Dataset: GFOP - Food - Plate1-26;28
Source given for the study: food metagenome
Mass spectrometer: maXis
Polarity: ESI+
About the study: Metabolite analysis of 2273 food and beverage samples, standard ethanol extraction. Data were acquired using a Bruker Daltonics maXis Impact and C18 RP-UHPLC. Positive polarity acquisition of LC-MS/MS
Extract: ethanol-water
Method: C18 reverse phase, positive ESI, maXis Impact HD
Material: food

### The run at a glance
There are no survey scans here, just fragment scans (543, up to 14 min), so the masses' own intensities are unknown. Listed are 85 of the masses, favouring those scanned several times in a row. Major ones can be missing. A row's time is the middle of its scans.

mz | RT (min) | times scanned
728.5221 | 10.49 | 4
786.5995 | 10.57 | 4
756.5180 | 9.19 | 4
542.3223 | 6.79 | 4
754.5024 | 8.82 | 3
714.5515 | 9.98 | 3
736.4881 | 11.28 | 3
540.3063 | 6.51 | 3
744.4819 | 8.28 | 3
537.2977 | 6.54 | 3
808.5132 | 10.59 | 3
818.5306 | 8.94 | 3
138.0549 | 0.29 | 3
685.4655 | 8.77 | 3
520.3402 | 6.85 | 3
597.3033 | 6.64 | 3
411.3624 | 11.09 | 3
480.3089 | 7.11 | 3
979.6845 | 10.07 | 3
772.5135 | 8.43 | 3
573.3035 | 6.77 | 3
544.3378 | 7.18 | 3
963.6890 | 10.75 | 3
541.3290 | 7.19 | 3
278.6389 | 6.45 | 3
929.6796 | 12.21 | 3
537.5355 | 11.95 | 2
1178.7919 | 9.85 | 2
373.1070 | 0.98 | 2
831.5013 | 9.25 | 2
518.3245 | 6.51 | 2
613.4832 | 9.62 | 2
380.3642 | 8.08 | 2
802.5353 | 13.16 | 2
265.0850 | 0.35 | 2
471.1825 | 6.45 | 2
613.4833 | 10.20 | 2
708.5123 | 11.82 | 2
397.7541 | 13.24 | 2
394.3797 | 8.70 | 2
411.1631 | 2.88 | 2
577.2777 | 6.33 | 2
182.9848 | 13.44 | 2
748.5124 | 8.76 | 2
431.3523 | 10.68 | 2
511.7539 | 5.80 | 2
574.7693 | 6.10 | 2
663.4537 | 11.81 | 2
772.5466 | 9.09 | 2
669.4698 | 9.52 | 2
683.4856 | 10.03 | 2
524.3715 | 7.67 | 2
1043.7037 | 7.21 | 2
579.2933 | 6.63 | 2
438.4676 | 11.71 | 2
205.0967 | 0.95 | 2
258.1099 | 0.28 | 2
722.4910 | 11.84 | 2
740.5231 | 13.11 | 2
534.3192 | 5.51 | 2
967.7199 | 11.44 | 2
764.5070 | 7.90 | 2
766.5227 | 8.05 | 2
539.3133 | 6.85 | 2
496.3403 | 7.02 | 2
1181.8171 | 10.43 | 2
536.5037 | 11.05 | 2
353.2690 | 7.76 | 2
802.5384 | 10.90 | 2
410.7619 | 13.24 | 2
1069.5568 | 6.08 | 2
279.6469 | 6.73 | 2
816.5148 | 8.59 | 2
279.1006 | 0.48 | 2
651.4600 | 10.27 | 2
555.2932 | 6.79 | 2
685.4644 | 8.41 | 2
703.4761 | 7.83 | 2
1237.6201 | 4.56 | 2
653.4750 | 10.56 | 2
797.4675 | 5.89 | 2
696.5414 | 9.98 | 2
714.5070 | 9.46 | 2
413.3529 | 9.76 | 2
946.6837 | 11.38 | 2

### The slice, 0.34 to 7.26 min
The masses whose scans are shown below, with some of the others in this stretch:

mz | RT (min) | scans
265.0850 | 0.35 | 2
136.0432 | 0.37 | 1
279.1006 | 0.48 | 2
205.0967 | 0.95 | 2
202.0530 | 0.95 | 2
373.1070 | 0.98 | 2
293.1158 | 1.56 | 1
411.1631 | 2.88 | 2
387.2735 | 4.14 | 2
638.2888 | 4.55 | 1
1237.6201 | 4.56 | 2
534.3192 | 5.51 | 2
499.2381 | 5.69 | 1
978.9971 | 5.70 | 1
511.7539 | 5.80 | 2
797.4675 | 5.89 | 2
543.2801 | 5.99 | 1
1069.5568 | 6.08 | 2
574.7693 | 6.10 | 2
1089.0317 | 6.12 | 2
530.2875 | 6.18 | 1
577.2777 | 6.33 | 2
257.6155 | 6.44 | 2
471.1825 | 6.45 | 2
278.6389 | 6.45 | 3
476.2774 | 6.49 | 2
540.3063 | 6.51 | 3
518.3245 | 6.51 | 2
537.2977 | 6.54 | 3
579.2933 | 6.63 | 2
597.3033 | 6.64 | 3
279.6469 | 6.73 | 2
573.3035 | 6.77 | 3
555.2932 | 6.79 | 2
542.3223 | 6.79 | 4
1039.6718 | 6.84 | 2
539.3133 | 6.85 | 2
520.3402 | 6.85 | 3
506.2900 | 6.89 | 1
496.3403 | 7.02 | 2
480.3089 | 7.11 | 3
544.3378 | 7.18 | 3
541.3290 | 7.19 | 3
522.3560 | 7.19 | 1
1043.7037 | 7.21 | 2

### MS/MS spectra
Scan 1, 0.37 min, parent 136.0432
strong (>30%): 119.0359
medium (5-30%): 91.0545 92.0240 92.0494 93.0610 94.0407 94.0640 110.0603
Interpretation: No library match. Formula: undetermined.

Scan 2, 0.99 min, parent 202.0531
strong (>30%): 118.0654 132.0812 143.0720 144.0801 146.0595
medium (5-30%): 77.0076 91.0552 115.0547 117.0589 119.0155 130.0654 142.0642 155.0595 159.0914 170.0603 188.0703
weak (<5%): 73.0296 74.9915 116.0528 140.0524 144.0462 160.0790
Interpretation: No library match. Formula: undetermined. By mass alone: 91.0552 C7H7+.

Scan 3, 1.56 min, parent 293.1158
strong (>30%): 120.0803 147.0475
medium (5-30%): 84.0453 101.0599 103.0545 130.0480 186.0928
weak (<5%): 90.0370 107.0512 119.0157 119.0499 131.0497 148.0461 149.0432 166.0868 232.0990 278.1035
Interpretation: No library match. Formula: undetermined. By mass alone: 120.0803 C8H10N+, 103.0545 C8H7+, 101.0599 C5H9O2+, 84.0453 C4H6NO+. Commonly read as 120.0803 (phenylalanine immonium), 84.0453 (glutamate or glutamine fragment), though other structures fit.

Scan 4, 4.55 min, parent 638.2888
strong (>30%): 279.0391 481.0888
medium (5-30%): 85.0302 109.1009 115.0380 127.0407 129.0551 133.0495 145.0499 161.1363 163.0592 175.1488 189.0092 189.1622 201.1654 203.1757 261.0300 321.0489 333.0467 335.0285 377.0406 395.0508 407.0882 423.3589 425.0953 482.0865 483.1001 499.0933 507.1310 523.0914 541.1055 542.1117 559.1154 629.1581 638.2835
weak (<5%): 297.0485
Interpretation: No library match. Formula: undetermined. By mass alone: 129.0551 C6H9O3+, 109.1009 C8H13+.

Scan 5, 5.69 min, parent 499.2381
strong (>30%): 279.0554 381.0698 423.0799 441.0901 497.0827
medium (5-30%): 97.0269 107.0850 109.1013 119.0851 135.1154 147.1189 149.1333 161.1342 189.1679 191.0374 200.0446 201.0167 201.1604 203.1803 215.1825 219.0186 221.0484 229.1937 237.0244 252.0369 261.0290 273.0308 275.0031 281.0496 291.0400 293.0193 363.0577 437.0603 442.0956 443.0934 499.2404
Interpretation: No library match. Formula: undetermined. By mass alone: 149.1333 C11H17+, 119.0851 C9H11+, 109.1013 C8H13+, 107.0850 C8H11+.

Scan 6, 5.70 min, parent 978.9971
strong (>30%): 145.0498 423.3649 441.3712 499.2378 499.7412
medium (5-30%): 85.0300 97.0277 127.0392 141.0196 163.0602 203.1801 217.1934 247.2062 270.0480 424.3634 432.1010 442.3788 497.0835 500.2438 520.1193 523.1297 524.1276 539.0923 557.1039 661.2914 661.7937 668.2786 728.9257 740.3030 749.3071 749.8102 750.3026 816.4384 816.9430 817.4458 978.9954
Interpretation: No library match. Formula: undetermined. Mass differences fit C6H10O5 to 816.9430. By mass alone: 127.0392 C6H7O3+.

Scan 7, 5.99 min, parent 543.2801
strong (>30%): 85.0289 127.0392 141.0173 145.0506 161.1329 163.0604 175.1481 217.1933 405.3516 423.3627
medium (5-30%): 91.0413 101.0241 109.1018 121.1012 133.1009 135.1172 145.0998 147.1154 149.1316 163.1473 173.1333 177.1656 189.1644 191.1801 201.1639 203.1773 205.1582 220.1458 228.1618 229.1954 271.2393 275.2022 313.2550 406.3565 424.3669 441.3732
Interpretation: Tentative composition C27H43O11+. The call may need more than this one scan.
Possible structures for C27H42O11 [M+H]+ (probability):
Cortolone-3-glucuronide, CC12CC(OC3OC(C(=O)O)C(O)C(O)C3O)CCC1CCC1C2C(=O)CC2(C)C1CCC2(O)C(O)CO (15%)
CC12CCC(OC3OC(C(=O)O)C(O)C(O)C3O)CC1CCC1C2C(=O)CC2(C)C1CCC2(O)C(O)CO (9%)
something else (76%)
Peak formulas, by exact mass:
275.2022: C18H27O2+
229.1954: C17H25+
220.1458: C14H20O2+•
205.1582: C14H21O+
201.1639: C15H21+
191.1801: C14H23+
189.1644: C14H21+
175.1481: C13H19+
173.1333: C13H17+
163.0604: C6H11O5+
161.1329: C12H17+
145.0506: C6H9O4+
135.1172: C10H15+
133.1009: C10H13+
127.0392: C6H7O3+
121.1012: C9H13+
109.1018: C8H13+
101.0241: C4H5O3+
85.0289: C4H5O2+

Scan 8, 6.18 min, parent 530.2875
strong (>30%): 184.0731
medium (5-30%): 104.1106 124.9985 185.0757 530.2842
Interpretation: Likely the lipid PC 18:4 (C26H44NO8P, [M+H]+).
Peak formulas, by exact mass:
530.2842: precursor
184.0731: C5H15NO4P+

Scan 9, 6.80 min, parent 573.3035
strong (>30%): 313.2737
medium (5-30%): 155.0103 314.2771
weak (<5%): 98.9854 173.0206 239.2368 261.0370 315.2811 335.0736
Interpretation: Likely the lipid LPI 16:0 (C25H49O12P, [M+H]+).
Peak formulas, by exact mass:
313.2737: C19H37O3+
155.0103: C3H8O5P+

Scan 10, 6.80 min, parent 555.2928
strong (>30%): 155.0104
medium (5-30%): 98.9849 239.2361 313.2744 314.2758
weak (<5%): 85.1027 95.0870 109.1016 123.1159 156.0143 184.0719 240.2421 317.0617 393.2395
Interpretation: Likely the lipid LPI 16:0 (C25H49O12P, [M+H-H2O]+).
Peak formulas, by exact mass:
313.2744: C19H37O3+
239.2361: C16H31O+
155.0104: C3H8O5P+
98.9849: H4O4P+

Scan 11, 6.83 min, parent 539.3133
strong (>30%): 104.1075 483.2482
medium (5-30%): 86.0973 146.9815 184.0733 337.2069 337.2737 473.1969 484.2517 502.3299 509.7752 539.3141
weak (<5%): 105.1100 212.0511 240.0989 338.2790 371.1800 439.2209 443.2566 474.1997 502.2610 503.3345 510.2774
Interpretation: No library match. Formula: undetermined. By mass alone: 104.1075 C5H14NO+, 86.0973 C5H12N+. Commonly read as 104.1075 (choline), though other structures fit.

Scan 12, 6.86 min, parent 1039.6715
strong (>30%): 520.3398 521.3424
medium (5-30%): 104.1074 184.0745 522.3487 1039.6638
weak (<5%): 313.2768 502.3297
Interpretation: Tentative composition C52H101N2O14P2+. Some main peaks are unassigned, so the spectrum may be mixed.

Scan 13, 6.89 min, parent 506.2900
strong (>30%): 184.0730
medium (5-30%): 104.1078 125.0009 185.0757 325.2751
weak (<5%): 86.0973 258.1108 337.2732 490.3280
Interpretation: Tentative composition C24H45NO8P+. Another ion of the same compound would help confirm this.
Peak formulas, by exact mass:
325.2751: C20H37O3+
184.0730: C5H15NO4P+
125.0009: C2H6O4P+
104.1078: C5H14NO+

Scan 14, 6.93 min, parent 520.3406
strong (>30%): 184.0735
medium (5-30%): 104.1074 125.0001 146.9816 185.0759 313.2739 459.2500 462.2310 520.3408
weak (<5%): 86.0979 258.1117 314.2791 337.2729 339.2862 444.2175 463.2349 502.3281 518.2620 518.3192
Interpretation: A weak lead: LPC 18:2, C26H50NO7P, [M+H]+.
Peak formulas, by exact mass:
520.3408: precursor
502.3281: C26H49NO6P+
337.2729: C21H37O3+
313.2739: C19H37O3+
184.0735: C5H15NO4P+
125.0001: C2H6O4P+
104.1074: C5H14NO+

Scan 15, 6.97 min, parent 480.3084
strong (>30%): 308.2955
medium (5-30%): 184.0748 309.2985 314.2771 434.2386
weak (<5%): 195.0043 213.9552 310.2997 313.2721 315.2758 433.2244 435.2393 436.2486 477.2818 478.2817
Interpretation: C23H47NO7P+; most likely C23H46NO7P as [M+H]+. No structure assigned.
Possible structures for C23H46NO7P [M+H]+ (probability):
GP-NAE 18:1, CCCCCCCCC=CCCCCCCCC(=O)NCCOP(=O)(O)OCC(O)CO (49%)
CCCCCCCCC=CCCCCCCCC(=O)C(CN)OP(=O)(O)OCC(O)CO (3%)
something else (48%)
Peak formulas, by exact mass:
308.2955: C20H38NO+

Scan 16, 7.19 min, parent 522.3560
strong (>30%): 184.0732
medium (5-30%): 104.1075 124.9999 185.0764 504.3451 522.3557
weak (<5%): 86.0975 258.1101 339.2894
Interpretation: LPC 18:1, C26H52NO7P, [M+H]+; lysophosphatidylcholine by its class-specific fragments.
Peak formulas, by exact mass:
522.3557: precursor
504.3451: C26H51NO6P+
339.2894: C21H39O3+
184.0732: C5H15NO4P+
124.9999: C2H6O4P+
104.1075: C5H14NO+

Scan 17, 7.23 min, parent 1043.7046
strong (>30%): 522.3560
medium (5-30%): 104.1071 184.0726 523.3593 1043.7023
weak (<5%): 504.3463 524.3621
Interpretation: Comes out with scan 16, and together they fit one molecule, C26H52NO7P, as [M+H]+ there and [2M+H]+ here. So this ion is probably C52H105N2O14P2+.

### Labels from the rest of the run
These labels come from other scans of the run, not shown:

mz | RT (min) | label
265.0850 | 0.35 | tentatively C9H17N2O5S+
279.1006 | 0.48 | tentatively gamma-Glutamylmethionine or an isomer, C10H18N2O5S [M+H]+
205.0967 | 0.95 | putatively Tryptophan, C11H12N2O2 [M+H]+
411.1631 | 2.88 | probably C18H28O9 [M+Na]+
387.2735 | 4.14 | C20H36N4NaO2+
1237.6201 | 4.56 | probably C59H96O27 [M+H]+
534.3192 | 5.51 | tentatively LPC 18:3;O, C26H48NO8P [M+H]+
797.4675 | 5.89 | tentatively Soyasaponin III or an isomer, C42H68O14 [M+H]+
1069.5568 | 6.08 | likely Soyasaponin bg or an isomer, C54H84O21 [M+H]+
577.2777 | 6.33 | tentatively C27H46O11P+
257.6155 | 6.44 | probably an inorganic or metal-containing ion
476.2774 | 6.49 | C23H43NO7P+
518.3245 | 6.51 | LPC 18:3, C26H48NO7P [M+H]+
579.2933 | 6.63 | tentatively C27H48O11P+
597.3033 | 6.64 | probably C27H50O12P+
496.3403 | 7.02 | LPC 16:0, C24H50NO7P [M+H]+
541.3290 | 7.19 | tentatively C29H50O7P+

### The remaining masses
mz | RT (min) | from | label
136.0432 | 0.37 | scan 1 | unknown
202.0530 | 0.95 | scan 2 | unknown
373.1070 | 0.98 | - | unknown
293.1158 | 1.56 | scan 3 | unknown
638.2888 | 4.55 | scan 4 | unknown
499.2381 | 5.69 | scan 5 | unknown
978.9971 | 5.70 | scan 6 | unknown
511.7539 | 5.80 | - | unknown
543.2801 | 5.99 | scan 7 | tentatively C27H43O11+
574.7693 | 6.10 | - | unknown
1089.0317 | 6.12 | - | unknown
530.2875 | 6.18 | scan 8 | likely PC 18:4, C26H44NO8P [M+H]+
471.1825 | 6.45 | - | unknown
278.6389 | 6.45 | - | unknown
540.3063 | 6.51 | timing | probably [M+Na]+ of the molecule that gives 518.3245 (LPC 18:3)
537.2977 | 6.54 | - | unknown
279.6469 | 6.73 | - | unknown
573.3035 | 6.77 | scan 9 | likely LPI 16:0, C25H49O12P [M+H]+
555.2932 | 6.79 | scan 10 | likely LPI 16:0, C25H49O12P [M+H-H2O]+
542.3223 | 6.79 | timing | probably [M+Na]+ of the molecule that gives 520.3402 (tentatively LPC 18:2)
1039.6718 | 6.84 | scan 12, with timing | probably [2M+H]+ of the molecule that gives 520.3402 (tentatively LPC 18:2)
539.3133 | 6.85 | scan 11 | unknown
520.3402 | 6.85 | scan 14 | tentatively LPC 18:2, C26H50NO7P [M+H]+
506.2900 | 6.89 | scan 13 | tentatively C24H45NO8P+
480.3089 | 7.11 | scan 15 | probably C23H46NO7P [M+H]+
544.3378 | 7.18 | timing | probably [M+Na]+ of the molecule that gives 522.3560 (LPC 18:1)
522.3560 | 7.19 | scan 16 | LPC 18:1, C26H52NO7P [M+H]+
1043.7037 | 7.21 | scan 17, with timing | probably [2M+H]+ of the molecule that gives 522.3560 (LPC 18:1)

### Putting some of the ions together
- At 6.51 min, 2 masses probably come from one molecule, LPC 18:3 (C26H48NO7P): 518.3245 [M+H]+ and 540.3063 [M+Na]+.
- At 6.85 min, 3 masses probably come from one molecule, tentatively LPC 18:2 (C26H50NO7P): 520.3402 [M+H]+, 542.3223 [M+Na]+ and 1039.6718 [2M+H]+.
- At 7.19 min, 3 masses probably come from one molecule, LPC 18:1 (C26H52NO7P): 522.3560 [M+H]+, 544.3378 [M+Na]+ and 1043.7037 [2M+H]+.